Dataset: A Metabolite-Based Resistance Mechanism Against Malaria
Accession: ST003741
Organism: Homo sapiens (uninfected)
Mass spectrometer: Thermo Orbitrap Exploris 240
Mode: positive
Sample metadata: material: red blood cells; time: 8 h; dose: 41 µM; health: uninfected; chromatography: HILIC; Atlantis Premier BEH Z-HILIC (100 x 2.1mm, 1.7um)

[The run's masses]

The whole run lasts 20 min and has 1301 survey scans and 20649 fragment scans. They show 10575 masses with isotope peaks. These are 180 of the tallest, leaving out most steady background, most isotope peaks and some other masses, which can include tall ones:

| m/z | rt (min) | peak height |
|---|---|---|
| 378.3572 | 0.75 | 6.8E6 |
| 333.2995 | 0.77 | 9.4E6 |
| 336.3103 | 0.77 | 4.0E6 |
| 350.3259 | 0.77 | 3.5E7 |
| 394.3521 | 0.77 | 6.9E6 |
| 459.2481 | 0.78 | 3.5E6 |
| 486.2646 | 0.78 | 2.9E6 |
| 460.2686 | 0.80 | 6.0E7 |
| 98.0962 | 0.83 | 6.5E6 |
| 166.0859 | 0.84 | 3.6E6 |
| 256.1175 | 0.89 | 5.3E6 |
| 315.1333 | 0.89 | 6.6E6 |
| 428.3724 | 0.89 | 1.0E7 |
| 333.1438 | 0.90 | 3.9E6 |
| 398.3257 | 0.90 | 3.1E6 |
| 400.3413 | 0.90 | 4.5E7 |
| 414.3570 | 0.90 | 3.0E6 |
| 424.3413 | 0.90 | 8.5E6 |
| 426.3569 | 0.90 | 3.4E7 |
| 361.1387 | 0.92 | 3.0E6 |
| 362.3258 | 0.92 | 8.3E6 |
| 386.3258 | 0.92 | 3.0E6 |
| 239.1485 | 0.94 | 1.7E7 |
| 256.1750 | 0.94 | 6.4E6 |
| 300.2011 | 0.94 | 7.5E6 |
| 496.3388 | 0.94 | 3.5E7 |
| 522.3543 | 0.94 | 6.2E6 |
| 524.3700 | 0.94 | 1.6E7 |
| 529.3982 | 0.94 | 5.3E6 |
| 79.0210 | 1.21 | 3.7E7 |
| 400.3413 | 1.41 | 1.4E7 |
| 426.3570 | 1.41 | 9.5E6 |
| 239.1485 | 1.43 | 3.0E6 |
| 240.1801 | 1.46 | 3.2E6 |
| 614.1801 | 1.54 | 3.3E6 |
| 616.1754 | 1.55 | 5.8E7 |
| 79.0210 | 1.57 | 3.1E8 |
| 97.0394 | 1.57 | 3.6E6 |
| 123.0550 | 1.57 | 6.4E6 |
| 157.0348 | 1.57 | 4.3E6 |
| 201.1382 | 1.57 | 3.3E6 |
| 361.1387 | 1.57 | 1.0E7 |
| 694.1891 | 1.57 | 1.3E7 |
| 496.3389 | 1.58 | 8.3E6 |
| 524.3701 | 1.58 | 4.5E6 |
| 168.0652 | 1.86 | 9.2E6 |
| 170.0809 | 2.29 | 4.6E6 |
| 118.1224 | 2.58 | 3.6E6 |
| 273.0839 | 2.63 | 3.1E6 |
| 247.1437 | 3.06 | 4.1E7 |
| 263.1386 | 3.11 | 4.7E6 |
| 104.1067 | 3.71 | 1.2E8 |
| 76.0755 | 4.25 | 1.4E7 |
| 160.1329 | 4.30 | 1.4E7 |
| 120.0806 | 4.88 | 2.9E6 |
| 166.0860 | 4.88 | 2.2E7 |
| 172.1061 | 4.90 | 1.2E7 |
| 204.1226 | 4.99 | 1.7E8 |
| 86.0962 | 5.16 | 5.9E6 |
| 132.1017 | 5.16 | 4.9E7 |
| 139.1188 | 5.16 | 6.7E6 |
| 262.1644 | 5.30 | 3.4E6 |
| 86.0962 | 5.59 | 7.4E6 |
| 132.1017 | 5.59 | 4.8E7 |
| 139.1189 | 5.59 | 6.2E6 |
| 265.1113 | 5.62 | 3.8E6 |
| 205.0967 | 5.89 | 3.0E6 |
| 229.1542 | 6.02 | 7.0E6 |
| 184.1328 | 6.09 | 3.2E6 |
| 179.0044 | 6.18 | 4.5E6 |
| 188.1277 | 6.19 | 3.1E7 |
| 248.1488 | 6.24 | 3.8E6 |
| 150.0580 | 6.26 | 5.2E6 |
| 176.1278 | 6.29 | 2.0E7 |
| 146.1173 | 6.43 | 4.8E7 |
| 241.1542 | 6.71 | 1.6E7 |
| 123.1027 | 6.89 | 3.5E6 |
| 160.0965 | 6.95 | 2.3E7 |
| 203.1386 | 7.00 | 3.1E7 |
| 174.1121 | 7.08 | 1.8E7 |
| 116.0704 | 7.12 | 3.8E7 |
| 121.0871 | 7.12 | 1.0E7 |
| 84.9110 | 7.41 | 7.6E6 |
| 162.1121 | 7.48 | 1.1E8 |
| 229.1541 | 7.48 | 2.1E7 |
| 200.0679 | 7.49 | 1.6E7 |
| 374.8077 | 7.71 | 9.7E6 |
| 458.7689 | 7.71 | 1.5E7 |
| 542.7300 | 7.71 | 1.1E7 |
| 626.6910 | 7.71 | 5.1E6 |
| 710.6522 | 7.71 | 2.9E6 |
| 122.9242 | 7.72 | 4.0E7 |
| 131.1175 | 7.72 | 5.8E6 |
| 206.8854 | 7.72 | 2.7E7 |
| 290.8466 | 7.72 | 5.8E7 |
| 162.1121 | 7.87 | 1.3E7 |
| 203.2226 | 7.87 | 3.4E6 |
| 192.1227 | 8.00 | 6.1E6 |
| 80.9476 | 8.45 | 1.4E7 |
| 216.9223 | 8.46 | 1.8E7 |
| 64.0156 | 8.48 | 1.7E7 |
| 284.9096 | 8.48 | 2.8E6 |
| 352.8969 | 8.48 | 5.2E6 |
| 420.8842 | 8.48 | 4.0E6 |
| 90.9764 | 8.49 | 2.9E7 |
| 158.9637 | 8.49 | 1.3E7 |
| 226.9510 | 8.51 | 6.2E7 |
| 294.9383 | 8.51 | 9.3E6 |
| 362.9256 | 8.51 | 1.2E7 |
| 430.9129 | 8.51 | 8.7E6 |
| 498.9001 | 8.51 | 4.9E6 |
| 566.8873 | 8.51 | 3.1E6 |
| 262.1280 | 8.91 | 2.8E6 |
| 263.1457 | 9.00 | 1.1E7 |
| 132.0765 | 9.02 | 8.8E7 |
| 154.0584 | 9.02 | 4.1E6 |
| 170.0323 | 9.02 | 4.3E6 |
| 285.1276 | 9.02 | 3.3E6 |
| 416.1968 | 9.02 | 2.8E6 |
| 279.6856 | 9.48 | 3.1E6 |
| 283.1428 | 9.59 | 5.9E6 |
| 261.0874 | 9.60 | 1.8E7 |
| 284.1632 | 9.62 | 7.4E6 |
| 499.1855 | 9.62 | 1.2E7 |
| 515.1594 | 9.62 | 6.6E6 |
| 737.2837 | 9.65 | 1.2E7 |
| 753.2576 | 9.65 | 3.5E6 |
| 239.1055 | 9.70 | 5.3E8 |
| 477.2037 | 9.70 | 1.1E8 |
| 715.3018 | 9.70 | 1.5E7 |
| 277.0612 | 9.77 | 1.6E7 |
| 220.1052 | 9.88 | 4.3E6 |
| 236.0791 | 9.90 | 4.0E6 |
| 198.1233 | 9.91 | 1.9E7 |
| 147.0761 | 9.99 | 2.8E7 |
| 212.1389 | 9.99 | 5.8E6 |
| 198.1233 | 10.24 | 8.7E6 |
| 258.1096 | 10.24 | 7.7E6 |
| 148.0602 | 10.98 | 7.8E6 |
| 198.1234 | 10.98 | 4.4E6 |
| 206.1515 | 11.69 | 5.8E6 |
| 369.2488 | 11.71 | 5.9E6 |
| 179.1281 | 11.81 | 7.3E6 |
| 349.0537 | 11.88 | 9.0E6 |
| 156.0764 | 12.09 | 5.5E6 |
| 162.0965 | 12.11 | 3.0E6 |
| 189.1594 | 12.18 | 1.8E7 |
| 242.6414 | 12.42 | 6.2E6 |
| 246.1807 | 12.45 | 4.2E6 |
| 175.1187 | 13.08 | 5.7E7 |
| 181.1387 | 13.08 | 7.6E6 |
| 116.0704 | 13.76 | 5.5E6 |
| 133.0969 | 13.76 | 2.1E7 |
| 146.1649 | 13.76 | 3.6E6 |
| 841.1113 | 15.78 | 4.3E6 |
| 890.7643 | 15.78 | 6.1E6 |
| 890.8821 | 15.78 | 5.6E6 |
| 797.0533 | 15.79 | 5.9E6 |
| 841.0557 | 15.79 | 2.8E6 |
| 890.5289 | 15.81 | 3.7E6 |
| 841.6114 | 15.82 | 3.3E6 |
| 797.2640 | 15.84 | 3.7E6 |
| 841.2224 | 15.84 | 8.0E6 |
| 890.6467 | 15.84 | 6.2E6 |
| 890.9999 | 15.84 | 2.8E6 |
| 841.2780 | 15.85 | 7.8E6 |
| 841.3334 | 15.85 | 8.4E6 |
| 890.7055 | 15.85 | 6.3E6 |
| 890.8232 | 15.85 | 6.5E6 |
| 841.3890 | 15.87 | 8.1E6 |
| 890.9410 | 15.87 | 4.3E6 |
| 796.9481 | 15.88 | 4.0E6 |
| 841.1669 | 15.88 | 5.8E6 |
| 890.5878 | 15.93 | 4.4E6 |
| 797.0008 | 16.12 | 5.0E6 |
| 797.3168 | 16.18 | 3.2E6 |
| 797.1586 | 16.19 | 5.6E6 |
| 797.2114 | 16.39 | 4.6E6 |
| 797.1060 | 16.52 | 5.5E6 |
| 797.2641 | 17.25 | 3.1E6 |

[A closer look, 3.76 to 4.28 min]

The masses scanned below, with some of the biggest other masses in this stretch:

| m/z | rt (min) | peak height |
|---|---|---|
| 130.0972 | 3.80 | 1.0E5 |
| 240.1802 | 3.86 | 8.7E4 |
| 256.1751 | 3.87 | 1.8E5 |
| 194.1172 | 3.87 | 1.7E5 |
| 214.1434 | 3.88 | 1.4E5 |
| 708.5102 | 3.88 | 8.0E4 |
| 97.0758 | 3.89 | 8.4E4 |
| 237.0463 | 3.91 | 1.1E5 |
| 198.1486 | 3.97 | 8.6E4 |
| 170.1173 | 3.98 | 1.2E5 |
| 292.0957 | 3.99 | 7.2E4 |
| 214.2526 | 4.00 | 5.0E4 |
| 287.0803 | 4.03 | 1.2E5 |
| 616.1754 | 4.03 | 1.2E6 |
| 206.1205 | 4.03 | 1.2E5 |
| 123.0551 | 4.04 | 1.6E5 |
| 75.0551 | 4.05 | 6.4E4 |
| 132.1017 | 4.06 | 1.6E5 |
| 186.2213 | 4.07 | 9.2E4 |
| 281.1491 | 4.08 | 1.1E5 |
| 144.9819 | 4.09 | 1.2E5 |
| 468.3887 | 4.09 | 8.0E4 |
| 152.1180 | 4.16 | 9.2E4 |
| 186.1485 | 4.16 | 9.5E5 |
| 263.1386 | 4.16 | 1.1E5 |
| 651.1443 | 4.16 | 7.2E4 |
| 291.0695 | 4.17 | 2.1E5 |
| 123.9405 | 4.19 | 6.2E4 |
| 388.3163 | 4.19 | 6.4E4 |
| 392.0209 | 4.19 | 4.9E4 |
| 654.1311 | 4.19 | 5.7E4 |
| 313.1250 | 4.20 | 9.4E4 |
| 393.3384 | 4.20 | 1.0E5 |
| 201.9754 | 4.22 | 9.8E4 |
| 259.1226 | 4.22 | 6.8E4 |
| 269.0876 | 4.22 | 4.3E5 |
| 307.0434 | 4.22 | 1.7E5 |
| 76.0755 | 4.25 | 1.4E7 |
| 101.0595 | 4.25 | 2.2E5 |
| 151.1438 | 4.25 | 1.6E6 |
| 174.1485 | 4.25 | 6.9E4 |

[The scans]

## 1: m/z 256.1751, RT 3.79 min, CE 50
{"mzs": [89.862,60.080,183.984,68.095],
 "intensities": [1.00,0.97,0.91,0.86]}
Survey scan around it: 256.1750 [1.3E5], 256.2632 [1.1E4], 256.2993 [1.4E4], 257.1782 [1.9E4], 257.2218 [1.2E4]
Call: Ion formula probably C10H26NO6+. A better scan would help confirm this.

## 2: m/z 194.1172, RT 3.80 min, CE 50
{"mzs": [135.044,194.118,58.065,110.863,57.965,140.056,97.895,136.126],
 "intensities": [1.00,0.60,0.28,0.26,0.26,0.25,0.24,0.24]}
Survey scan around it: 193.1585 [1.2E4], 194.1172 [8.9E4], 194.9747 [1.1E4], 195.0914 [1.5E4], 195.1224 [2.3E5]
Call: Precursor loses C3H9N to 135.044. Fragments with one fitting formula: 58.065 C3H8N+. No confident formula. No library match.

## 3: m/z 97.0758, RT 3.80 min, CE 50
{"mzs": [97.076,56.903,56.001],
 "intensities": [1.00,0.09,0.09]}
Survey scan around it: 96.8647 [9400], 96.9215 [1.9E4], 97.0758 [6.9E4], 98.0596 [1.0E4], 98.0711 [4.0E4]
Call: Ion formula C5H9N2+; adduct and structure open. A better scan would help confirm this.

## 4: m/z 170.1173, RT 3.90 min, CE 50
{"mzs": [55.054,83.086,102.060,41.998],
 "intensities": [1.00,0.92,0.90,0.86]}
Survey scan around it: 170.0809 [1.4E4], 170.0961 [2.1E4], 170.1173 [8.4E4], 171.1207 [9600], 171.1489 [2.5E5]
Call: Ion formula C9H16NO2+; adduct and structure open.
Peak formulas, by exact mass: 83.086 = C6H11+; 55.054 = C4H7+; 41.998 = CNO+

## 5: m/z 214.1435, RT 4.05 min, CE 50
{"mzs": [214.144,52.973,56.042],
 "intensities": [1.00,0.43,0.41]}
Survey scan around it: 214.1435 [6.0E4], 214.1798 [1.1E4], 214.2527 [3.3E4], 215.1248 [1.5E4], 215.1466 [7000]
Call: Ion formula probably C11H20NO3+. A better scan would help confirm this.

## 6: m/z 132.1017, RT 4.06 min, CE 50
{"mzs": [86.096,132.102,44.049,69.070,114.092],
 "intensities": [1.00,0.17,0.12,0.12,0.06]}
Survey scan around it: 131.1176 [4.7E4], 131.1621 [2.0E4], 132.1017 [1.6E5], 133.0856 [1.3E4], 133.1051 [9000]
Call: Likely Leucine, CC(C)CC(N)C(=O)O or a close isomer (C6H13NO2, [M+H]+). Likely class: Carboxylic acids and derivatives.
Peak formulas, by exact mass: 132.102 = precursor; 114.092 = C6H12NO+; 86.096 = C5H12N+; 69.070 = C5H9+; 44.049 = C2H6N+

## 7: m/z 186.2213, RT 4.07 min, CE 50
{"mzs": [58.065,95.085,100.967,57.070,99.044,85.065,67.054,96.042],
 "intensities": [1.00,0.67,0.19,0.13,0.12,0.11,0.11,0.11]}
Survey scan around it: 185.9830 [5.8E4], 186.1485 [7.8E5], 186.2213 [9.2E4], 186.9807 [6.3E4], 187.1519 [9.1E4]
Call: Ion formula C12H28N+; adduct and structure open. The spectrum may be mixed.

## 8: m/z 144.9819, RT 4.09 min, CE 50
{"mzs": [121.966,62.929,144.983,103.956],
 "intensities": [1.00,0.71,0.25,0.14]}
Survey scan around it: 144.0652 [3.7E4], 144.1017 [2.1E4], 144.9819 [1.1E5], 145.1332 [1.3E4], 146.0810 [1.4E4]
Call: Reads as inorganic or metal-containing ion. A better scan would help confirm this.

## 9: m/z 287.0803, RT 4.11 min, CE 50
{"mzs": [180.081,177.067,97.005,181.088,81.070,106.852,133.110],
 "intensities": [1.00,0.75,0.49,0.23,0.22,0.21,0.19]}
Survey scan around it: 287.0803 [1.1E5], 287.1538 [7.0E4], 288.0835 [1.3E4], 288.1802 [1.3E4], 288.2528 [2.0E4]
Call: Ion formula probably C9H21O6P2+. Some main peaks are unassigned, so the spectrum may be mixed.

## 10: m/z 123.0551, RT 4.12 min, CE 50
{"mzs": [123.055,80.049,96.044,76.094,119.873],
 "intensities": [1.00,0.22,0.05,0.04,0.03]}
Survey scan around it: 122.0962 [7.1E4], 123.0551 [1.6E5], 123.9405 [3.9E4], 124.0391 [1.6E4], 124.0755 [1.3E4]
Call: Ion C6H7N2O+, likely [M+H]+ of C6H6N2O; structure open.
Peak formulas, by exact mass: 123.055 = precursor; 96.044 = C5H6NO+; 80.049 = C5H6N+

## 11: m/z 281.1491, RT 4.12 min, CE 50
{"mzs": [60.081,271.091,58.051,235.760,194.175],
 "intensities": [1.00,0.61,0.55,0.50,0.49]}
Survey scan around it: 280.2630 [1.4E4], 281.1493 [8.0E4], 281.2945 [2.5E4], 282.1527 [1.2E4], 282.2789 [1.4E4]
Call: Ion formula probably C14H21N2O4+. Another ion of the same compound would help confirm this. Some main peaks are unassigned, so the spectrum may be mixed.

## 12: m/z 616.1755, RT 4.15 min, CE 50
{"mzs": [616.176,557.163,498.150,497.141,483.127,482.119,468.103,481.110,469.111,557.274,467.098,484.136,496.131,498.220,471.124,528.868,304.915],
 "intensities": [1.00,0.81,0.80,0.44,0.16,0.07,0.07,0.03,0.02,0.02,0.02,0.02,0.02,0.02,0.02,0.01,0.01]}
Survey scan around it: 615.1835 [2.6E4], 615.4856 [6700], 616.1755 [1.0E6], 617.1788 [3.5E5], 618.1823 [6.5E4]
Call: Ranked ion formulas (unconfirmed): C28H30N3O13+, score 0.11. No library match.

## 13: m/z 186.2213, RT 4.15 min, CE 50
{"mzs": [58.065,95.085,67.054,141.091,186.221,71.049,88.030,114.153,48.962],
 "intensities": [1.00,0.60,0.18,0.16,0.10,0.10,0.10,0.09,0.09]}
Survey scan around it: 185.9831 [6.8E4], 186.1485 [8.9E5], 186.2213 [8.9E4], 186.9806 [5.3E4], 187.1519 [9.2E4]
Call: Ion formula C12H28N+; adduct and structure open. The spectrum may be mixed.

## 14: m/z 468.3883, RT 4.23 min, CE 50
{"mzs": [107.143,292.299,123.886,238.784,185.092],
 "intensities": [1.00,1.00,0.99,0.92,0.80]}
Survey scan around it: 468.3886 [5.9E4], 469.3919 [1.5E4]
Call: Ion formula probably C24H54NO7+. A better scan would help confirm this. Some main peaks are unassigned, so the spectrum may be mixed.

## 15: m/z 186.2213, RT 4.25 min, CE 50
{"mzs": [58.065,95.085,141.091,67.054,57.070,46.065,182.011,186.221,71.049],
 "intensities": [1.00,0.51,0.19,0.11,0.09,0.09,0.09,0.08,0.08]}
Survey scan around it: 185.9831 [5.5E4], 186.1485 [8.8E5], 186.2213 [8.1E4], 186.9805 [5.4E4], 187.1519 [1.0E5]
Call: Ion formula C12H28N+; adduct and structure open. Likely class: Organonitrogen compounds.
Peak formulas, by exact mass: 186.221 = precursor; 58.065 = C3H8N+; 57.070 = C4H9+; 46.065 = C2H8N+

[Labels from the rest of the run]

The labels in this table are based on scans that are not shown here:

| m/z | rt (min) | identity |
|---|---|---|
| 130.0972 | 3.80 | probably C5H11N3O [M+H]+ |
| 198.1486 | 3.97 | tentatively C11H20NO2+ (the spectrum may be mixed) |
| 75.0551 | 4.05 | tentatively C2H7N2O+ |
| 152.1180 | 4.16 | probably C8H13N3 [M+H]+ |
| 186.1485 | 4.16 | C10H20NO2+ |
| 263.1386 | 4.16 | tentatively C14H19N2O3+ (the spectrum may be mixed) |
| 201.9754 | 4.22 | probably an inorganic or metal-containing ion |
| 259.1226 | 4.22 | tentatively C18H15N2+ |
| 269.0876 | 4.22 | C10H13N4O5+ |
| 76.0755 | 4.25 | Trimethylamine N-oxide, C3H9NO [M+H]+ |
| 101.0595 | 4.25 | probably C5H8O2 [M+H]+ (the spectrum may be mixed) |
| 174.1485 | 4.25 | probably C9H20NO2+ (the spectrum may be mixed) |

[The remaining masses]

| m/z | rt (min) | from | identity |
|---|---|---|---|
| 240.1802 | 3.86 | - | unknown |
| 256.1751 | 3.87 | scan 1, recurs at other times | tentatively C10H26NO6+ (perhaps background, or a peak's tail) |
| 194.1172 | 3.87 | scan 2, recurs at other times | unknown (perhaps background, or a peak's tail) |
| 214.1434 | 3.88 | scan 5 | tentatively C11H20NO3+ |
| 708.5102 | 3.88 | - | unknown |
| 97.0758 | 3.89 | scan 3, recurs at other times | probably C5H9N2+ (perhaps background, or a peak's tail) |
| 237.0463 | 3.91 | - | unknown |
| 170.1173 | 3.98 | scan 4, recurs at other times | C9H16NO2+ (perhaps background, or a peak's tail) |
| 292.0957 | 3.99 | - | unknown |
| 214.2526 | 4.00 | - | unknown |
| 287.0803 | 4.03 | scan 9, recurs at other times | tentatively C9H21O6P2+ (the spectrum may be mixed) (perhaps background, or a peak's tail) |
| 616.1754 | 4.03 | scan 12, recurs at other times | unknown (perhaps background, or a peak's tail) |
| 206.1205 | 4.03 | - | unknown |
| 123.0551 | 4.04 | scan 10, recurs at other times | probably C6H6N2O [M+H]+ (perhaps background, or a peak's tail) |
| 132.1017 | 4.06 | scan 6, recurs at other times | likely Leucine or an isomer, C6H13NO2 [M+H]+ (perhaps background, or a peak's tail) |
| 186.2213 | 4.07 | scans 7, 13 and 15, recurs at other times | probably C12H28N+ (the spectrum may be mixed) (perhaps background, or a peak's tail) |
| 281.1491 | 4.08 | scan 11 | tentatively C14H21N2O4+ (the spectrum may be mixed) |
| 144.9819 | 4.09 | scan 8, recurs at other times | probably an inorganic or metal-containing ion (perhaps background, or a peak's tail) |
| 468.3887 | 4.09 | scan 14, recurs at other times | tentatively C24H54NO7+ (the spectrum may be mixed) (perhaps background, or a peak's tail) |
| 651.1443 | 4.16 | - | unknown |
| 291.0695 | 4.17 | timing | probably [M+Na]+ of the molecule that gives 269.0876 (C10H12N4O5) |
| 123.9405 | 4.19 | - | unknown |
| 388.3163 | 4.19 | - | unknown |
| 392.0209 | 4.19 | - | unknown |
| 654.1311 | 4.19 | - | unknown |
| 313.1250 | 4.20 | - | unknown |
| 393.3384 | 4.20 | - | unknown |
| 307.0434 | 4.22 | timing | probably [M+K]+ of the molecule that gives 269.0876 (C10H12N4O5) |
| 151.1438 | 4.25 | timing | probably [2M+H]+ of the molecule that gives 76.0755 (Trimethylamine N-oxide) |

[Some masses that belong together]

- At 4.22 min, 3 masses probably come from one molecule, C10H12N4O5: 269.0876 [M+H]+, 291.0695 [M+Na]+ and 307.0434 [M+K]+.
- At 4.25 min, 2 masses probably come from one molecule, Trimethylamine N-oxide (C3H9NO): 76.0755 [M+H]+ and 151.1438 [2M+H]+.